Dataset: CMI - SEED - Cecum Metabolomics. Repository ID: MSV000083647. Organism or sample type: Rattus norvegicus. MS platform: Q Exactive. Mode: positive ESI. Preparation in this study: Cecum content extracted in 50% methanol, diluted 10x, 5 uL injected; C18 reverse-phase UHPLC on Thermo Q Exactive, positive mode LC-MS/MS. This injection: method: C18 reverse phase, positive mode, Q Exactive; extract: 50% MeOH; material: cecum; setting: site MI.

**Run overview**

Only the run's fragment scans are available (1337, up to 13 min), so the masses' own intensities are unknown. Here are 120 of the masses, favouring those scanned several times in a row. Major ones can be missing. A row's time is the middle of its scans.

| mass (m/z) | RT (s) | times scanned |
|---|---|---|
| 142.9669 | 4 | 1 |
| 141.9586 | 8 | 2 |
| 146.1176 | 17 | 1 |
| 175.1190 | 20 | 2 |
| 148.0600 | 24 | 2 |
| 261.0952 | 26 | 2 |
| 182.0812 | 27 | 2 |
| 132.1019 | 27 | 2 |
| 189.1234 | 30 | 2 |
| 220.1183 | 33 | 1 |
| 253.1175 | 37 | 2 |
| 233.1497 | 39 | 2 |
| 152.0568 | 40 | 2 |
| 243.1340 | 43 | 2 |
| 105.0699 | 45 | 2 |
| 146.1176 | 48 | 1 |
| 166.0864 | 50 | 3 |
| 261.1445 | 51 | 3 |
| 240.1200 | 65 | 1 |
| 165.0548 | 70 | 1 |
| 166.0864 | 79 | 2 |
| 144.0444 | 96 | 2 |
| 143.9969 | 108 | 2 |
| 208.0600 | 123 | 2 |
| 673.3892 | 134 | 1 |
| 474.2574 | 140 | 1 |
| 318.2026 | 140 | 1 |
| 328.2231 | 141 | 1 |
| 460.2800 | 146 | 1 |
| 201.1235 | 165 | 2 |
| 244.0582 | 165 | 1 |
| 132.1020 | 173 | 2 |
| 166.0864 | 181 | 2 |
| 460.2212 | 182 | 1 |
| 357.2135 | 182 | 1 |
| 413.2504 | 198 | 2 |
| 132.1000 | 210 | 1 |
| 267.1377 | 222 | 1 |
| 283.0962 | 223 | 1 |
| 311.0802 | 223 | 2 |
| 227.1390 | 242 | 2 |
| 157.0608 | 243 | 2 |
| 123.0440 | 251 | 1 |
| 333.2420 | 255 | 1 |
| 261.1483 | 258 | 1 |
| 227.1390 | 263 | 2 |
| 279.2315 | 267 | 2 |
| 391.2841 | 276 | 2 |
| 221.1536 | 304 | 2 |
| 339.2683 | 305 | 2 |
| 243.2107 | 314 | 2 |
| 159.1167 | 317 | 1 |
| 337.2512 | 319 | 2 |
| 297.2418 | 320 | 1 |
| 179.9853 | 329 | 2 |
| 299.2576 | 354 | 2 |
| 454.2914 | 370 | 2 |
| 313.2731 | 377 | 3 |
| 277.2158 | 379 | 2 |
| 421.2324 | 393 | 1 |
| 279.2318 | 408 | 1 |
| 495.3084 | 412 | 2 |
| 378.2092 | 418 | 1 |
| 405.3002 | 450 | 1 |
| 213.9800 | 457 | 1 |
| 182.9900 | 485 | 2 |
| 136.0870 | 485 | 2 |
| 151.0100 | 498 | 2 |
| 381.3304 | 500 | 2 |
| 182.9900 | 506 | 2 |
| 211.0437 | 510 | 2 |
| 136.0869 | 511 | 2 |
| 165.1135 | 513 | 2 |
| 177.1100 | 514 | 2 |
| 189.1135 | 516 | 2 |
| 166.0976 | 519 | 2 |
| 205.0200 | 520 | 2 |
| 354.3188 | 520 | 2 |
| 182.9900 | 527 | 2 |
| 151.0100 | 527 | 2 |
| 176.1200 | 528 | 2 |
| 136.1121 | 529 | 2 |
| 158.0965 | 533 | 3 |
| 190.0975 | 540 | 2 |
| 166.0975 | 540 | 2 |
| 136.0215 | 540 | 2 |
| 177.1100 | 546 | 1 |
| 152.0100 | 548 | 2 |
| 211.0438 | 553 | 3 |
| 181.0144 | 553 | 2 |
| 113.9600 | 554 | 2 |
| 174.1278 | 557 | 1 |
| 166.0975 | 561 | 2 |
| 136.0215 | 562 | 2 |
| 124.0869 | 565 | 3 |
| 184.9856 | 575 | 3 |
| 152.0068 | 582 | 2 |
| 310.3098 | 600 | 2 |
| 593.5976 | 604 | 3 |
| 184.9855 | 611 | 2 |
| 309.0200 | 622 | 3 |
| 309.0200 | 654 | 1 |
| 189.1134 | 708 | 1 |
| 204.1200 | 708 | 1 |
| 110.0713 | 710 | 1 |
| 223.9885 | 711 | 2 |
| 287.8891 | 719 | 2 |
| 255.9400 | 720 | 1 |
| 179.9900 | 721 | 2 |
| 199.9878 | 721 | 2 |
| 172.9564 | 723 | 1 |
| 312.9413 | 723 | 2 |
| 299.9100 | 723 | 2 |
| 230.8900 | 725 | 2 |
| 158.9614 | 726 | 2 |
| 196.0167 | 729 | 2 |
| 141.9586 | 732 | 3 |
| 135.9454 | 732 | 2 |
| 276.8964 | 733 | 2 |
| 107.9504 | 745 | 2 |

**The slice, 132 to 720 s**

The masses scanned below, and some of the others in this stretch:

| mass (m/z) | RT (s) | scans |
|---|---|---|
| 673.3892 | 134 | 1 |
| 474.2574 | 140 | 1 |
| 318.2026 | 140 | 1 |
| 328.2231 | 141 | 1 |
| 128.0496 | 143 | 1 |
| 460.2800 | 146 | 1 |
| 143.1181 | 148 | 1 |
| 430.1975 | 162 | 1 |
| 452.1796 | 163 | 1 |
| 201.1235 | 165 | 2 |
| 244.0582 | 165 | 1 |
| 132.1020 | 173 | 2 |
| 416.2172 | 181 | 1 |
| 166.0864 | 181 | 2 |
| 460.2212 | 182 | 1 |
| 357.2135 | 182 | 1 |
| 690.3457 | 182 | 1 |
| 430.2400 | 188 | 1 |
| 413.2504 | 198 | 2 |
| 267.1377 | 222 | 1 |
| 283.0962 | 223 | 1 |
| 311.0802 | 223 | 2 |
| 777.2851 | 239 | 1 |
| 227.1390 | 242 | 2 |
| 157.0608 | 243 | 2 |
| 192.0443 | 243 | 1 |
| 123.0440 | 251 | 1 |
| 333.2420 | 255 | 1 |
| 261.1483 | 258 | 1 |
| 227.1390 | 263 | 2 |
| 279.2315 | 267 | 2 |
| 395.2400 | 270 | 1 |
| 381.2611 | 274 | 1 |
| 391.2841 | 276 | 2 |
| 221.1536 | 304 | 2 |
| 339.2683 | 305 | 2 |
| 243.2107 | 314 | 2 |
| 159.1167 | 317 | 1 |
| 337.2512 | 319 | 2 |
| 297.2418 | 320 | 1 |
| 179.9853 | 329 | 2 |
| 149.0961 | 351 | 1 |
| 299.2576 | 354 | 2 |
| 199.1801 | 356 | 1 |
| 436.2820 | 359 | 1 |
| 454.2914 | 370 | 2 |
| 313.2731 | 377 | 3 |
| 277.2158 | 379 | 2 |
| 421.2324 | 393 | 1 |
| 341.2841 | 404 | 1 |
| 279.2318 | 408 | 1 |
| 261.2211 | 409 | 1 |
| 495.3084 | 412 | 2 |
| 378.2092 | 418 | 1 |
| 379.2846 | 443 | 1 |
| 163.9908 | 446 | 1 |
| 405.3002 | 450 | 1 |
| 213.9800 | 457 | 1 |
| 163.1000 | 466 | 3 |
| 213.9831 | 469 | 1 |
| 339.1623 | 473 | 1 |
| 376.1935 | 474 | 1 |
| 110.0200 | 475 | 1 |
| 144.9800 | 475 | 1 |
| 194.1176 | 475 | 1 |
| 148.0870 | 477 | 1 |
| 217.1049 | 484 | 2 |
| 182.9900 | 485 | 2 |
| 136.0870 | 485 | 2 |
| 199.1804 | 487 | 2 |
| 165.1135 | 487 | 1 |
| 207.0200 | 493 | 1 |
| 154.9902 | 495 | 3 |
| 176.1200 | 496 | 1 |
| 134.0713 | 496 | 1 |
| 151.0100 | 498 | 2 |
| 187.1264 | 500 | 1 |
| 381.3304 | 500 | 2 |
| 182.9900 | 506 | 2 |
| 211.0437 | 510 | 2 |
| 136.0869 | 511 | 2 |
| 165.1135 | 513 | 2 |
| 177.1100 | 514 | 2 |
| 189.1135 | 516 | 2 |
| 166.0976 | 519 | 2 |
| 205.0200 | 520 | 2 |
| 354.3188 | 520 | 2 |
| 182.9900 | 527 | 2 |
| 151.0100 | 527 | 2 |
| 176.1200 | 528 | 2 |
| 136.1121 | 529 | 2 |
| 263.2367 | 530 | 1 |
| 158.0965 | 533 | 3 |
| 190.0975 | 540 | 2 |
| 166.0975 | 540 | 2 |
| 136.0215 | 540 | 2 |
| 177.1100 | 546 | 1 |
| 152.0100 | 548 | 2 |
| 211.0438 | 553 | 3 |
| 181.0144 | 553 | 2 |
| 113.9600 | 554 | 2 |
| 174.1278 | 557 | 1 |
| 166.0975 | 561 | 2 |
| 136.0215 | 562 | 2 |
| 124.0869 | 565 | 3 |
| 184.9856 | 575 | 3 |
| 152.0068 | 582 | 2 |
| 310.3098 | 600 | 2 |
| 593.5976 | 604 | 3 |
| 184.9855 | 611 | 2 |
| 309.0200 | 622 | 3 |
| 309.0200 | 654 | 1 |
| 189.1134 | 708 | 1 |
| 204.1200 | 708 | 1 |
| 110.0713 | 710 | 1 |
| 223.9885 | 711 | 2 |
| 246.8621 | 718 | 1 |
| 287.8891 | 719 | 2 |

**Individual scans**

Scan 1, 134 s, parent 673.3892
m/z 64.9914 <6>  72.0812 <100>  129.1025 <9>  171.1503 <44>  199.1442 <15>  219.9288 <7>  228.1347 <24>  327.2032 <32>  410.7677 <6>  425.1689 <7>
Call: By mass alone: 129.1025 C6H13N2O+, 72.0812 C4H10N+. No formula scored well. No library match.

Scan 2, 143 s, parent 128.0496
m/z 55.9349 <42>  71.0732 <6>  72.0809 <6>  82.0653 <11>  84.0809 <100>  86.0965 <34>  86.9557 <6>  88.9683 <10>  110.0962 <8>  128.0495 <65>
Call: Ion formula probably C9H6N+. Another ion of the same compound would help confirm this. Some main peaks are unassigned, so the spectrum may be mixed.

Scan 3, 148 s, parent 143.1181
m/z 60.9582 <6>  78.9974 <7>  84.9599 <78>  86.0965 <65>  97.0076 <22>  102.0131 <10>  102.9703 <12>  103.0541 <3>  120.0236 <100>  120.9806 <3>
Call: C7H15N2O+; most likely C7H14N2O as [M+H]+. No structure assigned. Some main peaks are unassigned, so the spectrum may be mixed.

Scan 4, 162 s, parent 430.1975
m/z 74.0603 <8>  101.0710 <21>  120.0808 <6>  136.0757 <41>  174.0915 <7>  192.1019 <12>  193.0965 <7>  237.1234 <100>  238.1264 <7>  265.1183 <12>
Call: Assigned ions: 265.1183 C13H17N2O4+, 237.1234 C12H17N2O3+, 136.0757 C8H10NO+, 101.0710 C4H9N2O+. [M+H]+ of C22H27N3O6; probably Thr-Tyr-Phe, CC(O)C(N)C(=O)NC(Cc1ccc(O)cc1)C(=O)NC(Cc1ccccc1)C(=O)O or a near isomer. Confidence 0.74.

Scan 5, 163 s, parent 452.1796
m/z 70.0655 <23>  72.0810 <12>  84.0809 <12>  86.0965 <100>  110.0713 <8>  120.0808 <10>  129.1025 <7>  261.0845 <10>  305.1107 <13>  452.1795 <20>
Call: Comes out with scan 4, and the two masses fit one molecule, C22H27N3O6, as [M+H]+ there and [M+Na]+ here. [M+Na]+ of C22H27N3O6; a weak lead is Thr-Tyr-Phe, CC(O)C(N)C(=O)NC(Cc1ccc(O)cc1)C(=O)NC(Cc1ccccc1)C(=O)O or something close to it. Another ion of the same compound would help confirm this. Confidence 0.69.

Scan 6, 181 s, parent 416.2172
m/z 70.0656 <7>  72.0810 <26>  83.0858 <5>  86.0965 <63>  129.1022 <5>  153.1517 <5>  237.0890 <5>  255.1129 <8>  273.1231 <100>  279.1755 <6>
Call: By mass alone: 129.1022 C6H13N2O+, 86.0965 C5H12N+, 72.0810 C4H10N+, 70.0656 C4H8N+. Often a marker: 86.0965 (leucine or isoleucine immonium); isomers are possible. Tentative formulas, best first: C22H30N3O5+, score 0.29. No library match.

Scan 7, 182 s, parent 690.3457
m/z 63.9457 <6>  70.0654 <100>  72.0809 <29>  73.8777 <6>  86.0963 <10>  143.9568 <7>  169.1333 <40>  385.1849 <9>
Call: C32H48N7O10+; most likely C32H47N7O10 as [M+H]+. No structure assigned. This scan alone may not settle the call. Confidence 0.88.
Possible structures for C32H47N7O10 [M+H]+ (probability):
- 0.17 CC(C)C(N)C(=O)NC(CC(=O)O)C(=O)N1CCCC1C(=O)NC(C(=O)NC(CC(N)=O)C(=O)NC(Cc1ccccc1)C(=O)O)C(C)C (in silico)
- 0.83 none of these

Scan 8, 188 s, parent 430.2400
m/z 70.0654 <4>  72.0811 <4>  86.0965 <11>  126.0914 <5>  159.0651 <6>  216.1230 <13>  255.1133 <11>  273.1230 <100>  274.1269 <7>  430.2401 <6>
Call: By mass alone: 126.0914 C7H12NO+, 86.0965 C5H12N+. No formula scored well. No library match.

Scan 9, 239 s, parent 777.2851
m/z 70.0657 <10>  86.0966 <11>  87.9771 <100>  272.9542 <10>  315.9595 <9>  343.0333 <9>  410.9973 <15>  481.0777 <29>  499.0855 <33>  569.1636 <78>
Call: By mass alone: 86.0966 C5H12N+, 70.0657 C4H8N+. No formula scored well. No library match.

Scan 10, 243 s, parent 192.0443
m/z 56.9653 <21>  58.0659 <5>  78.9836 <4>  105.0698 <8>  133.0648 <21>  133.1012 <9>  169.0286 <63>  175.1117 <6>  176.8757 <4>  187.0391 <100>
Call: No formula scored well. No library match.

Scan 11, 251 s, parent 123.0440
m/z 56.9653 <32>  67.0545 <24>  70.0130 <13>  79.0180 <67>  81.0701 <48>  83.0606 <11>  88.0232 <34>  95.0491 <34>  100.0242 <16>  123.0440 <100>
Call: Neutral losses: CO to 95.0491. C7H7O2+; most likely C7H6O2 as [M+H]+. No structure assigned.

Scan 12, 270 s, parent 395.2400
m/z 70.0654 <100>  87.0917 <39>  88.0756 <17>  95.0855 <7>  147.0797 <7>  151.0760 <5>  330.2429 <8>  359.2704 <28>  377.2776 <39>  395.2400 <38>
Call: By mass alone: 95.0855 C7H11+, 88.0756 C4H10NO+, 87.0917 C4H11N2+, 70.0654 C4H8N+. Often a marker: 70.0654 (proline immonium); isomers are possible. No formula scored well. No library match.

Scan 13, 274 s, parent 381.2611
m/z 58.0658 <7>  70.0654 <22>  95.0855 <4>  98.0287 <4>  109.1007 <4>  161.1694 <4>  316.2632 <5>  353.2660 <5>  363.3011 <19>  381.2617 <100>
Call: Neutral losses: CO to 353.2660. By mass alone: 109.1007 C8H13+, 95.0855 C7H11+, 70.0654 C4H8N+, 58.0658 C3H8N+. Often a marker: 70.0654 (proline immonium); isomers are possible. No formula scored well. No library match.

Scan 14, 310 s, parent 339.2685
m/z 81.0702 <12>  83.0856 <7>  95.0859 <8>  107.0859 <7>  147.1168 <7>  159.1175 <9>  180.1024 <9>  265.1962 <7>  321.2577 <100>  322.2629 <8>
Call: Neutral losses: H2O to 321.2577. Fragments: 321.2577 C24H33+, 81.0702 C6H9+. Ion formula probably C24H35O+. Confidence 0.59.
Possible structures (probability):
- 0.10 CC12CCC(O)CC1=CC(O)C1C2CCC2(C)C(C3=CCCC3)CCC12 as [M+H-H2O]+
- 0.07 C#CCC(C)C1CC=C2C3=C(CCC21C)C1(C)CCC(O)CC1CC3 as [M+H]+
- 0.03 C=CC(=CC)C1=CCC2C3CC=C4CC(O)CCC4(C)C3CCC12C as [M+H]+
- 0.80 none of these

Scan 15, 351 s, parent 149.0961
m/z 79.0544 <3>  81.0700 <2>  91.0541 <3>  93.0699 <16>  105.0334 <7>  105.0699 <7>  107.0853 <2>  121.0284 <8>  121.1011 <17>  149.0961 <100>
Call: Neutral losses: CO to 121.1011, C2H2O to 107.0853. Assigned product ions: 121.1011 C9H13+, 105.0699 C8H9+, 105.0334 C7H5O+, 93.0699 C7H9+, 91.0541 C7H7+, 79.0544 C6H7+. C10H13O+; most likely C10H12O as [M+H]+. No structure assigned. Confidence 0.72.
Possible structures for C10H12O [M+H]+ (probability):
- 0.11 Mesitaldehyde, Cc1cc(C)c(C=O)c(C)c1
- 0.03 Cuminaldehyde, CC(C)c1ccc(C=O)cc1
- 0.03 2,4,5-trimethylbenzaldehyde, Cc1cc(C)c(C=O)cc1C
- 0.83 none of these

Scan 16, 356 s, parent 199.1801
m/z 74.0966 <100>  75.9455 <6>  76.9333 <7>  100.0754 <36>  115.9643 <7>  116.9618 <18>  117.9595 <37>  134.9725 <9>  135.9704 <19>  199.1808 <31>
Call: Fragments: 100.0754 C5H10NO+, 74.0966 C4H12N+. C11H23N2O+; most likely C11H22N2O as [M+H]+. No structure assigned. Confidence 0.76.
Possible structures for C11H22N2O [M+H]+ (probability):
- 0.49 3-cyclohexyl-1,1-diethylurea, CCN(CC)C(=O)NC1CCCCC1
- 0.51 none of these

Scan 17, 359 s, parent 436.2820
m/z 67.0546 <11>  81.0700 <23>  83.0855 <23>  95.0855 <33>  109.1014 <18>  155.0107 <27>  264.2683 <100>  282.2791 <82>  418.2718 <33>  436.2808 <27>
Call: Neutral losses: H2O to 418.2718. Peaks explained: 418.2718 C21H41NO5P+, 282.2791 C18H36NO+, 264.2683 C18H34N+, 95.0855 C7H11+. A weak lead: LPE O-16:2, C21H42NO6P, [M+H]+. Confidence 0.68.

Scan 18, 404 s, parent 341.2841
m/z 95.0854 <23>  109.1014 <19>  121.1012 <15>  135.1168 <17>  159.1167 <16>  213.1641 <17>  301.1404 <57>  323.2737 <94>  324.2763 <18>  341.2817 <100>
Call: Neutral losses: H2O to 323.2737. By mass alone: 159.1167 C12H15+, 135.1168 C10H15+, 121.1012 C9H13+, 109.1014 C8H13+, 95.0854 C7H11+. No formula scored well. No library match.

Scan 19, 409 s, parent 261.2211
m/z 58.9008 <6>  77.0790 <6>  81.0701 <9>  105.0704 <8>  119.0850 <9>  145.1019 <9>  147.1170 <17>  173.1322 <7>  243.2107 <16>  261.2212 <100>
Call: Neutral losses: H2O to 243.2107. Assigned product ions: 243.2107 C18H27+, 147.1170 C11H15+, 145.1019 C11H13+, 119.0850 C9H11+, 105.0704 C8H9+, 81.0701 C6H9+. The ion is C18H29O+. Confidence 1.00.

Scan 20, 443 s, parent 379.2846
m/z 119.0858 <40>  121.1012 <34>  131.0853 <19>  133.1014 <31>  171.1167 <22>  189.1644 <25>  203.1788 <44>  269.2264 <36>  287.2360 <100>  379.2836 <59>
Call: Assigned ions: 287.2360 C20H31O+, 269.2264 C20H29+, 203.1788 C15H23+, 119.0858 C9H11+. C23H39O4+; most likely C23H38O4 as [M+H]+. No structure assigned. Confidence 0.97. Class: Glycerolipids.

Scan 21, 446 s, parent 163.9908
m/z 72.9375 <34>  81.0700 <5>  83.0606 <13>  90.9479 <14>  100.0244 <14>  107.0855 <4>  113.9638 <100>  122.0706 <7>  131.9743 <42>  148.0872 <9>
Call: Reads as inorganic or metal-containing ion. Confidence 0.80.

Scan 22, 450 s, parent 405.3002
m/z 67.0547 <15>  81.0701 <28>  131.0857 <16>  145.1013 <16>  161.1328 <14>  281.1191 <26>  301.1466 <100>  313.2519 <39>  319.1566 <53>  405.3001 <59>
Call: Fragments: 313.2519 C22H33O+, 81.0701 C6H9+. Ion formula probably C25H41O4+.

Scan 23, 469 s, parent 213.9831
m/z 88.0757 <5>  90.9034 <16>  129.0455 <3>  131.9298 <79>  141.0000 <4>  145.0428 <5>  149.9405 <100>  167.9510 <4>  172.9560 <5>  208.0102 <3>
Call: Reads as inorganic or metal-containing ion. Confidence 0.80.

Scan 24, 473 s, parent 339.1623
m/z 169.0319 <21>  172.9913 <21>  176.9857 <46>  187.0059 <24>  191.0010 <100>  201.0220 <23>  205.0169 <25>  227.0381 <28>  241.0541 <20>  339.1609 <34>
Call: No formula scored well. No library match.

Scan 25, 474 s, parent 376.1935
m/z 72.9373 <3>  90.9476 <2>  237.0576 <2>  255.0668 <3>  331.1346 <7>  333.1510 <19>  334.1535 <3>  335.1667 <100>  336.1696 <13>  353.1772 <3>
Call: Tentative formulas, best first: C21H30NO3S+, score 0.12. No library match.

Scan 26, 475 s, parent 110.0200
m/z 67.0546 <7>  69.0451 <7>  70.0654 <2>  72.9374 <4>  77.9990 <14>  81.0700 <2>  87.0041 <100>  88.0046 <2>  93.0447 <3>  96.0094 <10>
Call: No formula scored well. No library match.

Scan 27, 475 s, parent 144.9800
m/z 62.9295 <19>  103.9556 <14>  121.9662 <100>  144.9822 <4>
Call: Reads as inorganic or metal-containing ion. This scan alone may not settle the call. Confidence 0.78.

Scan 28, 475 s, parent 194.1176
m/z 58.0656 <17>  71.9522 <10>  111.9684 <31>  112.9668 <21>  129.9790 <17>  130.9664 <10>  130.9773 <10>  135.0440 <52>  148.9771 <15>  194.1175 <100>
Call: Neutral losses: C3H9N to 135.0440. Fragment formulas: 135.0440 C8H7O2+, 58.0656 C3H8N+. C11H16NO2+; most likely C11H16NO2 as [M]+. No structure assigned.

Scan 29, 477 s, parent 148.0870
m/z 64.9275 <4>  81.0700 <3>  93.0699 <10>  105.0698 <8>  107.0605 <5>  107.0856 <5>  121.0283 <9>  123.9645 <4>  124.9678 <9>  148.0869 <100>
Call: The ion is C8H10N3+. This scan alone may not settle the call.

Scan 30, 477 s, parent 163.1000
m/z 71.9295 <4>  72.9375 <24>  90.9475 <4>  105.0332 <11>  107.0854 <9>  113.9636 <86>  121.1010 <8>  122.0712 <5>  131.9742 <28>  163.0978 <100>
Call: By mass alone: 121.1010 C9H13+, 107.0854 C8H11+. No formula scored well. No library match.

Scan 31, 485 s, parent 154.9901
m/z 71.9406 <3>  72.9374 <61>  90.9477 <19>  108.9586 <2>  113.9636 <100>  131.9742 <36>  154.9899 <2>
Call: Reads as inorganic or metal-containing ion. Confidence 0.80.

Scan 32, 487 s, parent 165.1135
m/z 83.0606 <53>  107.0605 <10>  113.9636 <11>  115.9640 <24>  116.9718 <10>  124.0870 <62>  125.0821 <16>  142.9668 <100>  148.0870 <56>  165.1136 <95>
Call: Neutral losses: NH3 to 148.0870. Peaks explained: 148.0870 C8H10N3+, 125.0821 C5H9N4+, 124.0870 C6H10N3+, 83.0606 C4H7N2+. Ion formula probably C8H13N4+. Confidence 0.80.

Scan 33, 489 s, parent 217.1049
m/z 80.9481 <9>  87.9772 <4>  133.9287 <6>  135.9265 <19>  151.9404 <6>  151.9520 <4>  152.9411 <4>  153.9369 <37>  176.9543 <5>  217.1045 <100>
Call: Reads as inorganic or metal-containing ion. Confidence 0.80.

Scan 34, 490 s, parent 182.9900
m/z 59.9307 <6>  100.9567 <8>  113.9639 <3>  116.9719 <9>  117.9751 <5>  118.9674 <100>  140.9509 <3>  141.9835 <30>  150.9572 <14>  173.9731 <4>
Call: Reads as inorganic or metal-containing ion. Confidence 0.80.

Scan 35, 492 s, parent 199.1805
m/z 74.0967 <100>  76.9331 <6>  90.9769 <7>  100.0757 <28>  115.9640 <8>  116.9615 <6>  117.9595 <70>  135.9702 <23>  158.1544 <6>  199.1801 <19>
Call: Fragments: 100.0757 C5H10NO+, 74.0967 C4H12N+. C11H23N2O+; most likely C11H22N2O as [M+H]+. No structure assigned. Confidence 0.77.
Possible structures for C11H22N2O [M+H]+ (probability):
- 0.49 3-cyclohexyl-1,1-diethylurea, CCN(CC)C(=O)NC1CCCCC1
- 0.51 none of these

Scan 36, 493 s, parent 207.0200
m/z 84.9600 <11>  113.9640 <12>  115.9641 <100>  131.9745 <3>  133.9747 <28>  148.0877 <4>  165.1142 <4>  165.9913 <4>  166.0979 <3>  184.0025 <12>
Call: Reads as inorganic or metal-containing ion. This scan alone may not settle the call. Confidence 0.78.

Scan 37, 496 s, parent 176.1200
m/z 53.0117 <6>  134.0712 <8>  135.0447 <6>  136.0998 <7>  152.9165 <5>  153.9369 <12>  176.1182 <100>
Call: Ion formula probably C10H14N3+.

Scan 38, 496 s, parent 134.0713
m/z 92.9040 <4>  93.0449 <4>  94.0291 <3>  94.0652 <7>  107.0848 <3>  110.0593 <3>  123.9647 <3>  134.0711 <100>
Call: Fragment formulas: 94.0652 C6H8N+, 93.0449 C5H5N2+. The ion is C7H8N3+.

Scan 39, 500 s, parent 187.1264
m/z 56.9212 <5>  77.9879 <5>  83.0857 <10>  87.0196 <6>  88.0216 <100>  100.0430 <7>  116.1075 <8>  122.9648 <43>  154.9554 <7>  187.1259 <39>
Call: Ion formula probably C9H19N2S+. This spectrum alone may not be enough to confirm it. Confidence 0.69.
Possible structures for C9H18N2S [M+H]+ (probability):
- 0.38 3-cyclohexyl-1,1-dimethylthiourea, CN(C)C(=S)NC1CCCCC1
- 0.62 none of these

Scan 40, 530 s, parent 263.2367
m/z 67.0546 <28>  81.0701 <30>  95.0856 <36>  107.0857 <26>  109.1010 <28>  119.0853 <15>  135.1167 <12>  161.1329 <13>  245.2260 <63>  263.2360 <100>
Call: Neutral losses: H2O to 245.2260. Peaks explained: 245.2260 C18H29+, 95.0856 C7H11+. The ion is C18H31O+. Confidence 1.00.

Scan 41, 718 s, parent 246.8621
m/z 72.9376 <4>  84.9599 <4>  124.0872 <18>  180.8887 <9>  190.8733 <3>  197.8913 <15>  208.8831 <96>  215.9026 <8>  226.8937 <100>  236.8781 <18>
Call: Reads as inorganic or metal-containing ion. Confidence 0.80.

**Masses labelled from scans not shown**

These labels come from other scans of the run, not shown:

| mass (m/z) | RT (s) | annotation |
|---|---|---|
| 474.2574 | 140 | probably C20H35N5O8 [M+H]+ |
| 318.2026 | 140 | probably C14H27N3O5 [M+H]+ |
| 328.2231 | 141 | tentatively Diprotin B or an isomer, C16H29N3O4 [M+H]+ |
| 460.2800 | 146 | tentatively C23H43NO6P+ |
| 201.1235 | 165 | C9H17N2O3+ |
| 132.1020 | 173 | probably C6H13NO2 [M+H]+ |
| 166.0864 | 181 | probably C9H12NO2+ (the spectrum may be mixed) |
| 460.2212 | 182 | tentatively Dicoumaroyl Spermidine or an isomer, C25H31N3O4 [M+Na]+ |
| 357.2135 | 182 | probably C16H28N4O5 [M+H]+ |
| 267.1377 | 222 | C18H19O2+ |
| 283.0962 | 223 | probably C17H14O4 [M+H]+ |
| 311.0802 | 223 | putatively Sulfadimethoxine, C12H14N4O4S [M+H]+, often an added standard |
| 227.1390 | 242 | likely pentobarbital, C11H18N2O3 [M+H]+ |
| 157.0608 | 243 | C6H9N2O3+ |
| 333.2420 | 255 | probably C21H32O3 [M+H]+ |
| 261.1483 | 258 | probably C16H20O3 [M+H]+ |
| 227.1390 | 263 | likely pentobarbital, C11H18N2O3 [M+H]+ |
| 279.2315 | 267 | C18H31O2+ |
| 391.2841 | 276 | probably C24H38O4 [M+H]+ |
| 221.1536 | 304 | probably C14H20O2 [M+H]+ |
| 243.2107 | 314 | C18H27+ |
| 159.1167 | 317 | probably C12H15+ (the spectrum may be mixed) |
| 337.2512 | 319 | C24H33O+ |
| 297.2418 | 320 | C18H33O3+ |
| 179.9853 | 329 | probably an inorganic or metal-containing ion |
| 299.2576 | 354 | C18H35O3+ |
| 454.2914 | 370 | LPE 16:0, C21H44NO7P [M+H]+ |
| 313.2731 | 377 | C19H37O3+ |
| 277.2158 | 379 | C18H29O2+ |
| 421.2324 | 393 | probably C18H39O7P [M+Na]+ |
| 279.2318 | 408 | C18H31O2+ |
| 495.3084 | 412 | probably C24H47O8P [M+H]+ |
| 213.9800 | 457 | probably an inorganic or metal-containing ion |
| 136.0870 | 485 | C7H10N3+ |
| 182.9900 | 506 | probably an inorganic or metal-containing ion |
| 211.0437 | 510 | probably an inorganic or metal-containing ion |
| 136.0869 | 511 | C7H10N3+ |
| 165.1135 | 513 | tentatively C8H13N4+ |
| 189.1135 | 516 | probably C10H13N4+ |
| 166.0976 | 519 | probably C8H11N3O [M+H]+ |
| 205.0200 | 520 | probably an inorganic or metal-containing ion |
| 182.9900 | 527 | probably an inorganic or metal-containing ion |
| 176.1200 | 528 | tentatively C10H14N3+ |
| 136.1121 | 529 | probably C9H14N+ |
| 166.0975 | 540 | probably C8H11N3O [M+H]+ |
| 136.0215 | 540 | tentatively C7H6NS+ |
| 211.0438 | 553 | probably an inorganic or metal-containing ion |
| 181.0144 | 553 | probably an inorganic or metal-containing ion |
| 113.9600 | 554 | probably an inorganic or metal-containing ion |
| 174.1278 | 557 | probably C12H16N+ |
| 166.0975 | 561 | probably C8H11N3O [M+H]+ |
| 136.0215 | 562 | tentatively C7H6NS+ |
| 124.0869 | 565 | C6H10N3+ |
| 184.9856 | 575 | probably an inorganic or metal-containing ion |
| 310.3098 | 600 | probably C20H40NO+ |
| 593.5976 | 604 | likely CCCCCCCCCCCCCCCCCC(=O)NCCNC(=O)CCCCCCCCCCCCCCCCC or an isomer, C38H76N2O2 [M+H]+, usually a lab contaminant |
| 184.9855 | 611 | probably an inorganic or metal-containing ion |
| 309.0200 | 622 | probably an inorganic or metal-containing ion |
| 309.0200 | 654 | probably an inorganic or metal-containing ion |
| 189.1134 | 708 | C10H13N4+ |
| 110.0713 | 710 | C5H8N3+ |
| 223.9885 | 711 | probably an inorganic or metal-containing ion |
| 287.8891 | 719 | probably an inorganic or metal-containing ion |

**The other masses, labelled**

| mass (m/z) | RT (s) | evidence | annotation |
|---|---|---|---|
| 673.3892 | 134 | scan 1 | unlabelled |
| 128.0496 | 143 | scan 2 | tentatively C9H6N+ (the spectrum may be mixed) |
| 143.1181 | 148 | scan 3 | probably C7H14N2O [M+H]+ (the spectrum may be mixed) |
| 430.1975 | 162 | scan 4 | likely Thr-Tyr-Phe or an isomer, C22H27N3O6 [M+H]+ |
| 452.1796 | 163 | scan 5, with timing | probably [M+Na]+ of the molecule that gives 430.1975 (likely Thr-Tyr-Phe or an isomer) |
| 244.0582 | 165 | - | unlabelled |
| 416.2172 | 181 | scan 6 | unlabelled |
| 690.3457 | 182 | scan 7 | probably C32H47N7O10 [M+H]+ |
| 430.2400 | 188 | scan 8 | unlabelled |
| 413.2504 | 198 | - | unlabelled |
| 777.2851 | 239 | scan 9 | unlabelled |
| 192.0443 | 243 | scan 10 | unlabelled |
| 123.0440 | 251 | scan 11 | probably C7H6O2 [M+H]+ |
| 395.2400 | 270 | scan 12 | unlabelled |
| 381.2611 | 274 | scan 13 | unlabelled |
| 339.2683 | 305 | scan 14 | tentatively C24H35O+ |
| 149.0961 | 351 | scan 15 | probably C10H12O [M+H]+ |
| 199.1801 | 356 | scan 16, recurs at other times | probably C11H22N2O [M+H]+ (perhaps background, or a peak's tail) |
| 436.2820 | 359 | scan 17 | tentatively LPE O-16:2, C21H42NO6P [M+H]+ |
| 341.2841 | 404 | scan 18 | unlabelled |
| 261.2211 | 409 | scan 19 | C18H29O+ |
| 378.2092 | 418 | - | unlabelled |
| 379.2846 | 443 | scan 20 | probably C23H38O4 [M+H]+ |
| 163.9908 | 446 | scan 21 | probably an inorganic or metal-containing ion |
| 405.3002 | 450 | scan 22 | tentatively C25H41O4+ |
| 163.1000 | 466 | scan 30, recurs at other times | unlabelled (perhaps background, or a peak's tail) |
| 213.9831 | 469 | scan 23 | probably an inorganic or metal-containing ion |
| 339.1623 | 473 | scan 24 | unlabelled |
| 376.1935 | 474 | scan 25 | unlabelled |
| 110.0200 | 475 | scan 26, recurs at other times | unlabelled (perhaps background, or a peak's tail) |
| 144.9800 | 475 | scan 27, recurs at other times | probably an inorganic or metal-containing ion (perhaps background, or a peak's tail) |
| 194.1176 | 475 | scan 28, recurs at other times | probably C11H16NO2 [M]+ (perhaps background, or a peak's tail) |
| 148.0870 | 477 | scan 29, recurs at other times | probably C8H10N3+ (perhaps background, or a peak's tail) |
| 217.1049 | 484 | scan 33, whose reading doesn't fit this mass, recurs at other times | unlabelled (perhaps background, or a peak's tail) |
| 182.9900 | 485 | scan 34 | probably an inorganic or metal-containing ion |
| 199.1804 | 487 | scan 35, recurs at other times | probably C11H22N2O [M+H]+ (perhaps background, or a peak's tail) |
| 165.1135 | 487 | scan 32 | tentatively C8H13N4+ |
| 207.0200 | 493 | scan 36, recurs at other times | probably an inorganic or metal-containing ion (perhaps background, or a peak's tail) |
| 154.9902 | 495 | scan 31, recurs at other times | probably an inorganic or metal-containing ion (perhaps background, or a peak's tail) |
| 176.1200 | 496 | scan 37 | tentatively C10H14N3+ |
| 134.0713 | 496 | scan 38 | probably C7H8N3+ |
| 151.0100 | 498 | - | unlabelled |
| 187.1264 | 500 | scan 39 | tentatively C9H19N2S+ |
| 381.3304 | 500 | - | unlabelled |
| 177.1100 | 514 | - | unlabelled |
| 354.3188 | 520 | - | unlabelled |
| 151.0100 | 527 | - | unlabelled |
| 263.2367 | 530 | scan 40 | C18H31O+ |
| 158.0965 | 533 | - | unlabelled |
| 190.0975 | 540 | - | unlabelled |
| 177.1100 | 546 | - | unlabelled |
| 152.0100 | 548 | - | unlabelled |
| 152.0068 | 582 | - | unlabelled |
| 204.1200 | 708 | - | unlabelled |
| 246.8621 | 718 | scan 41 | probably an inorganic or metal-containing ion |

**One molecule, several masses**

- At 162 s, 2 masses probably come from one molecule, likely Thr-Tyr-Phe or an isomer (C22H27N3O6): 430.1975 [M+H]+ and 452.1796 [M+Na]+.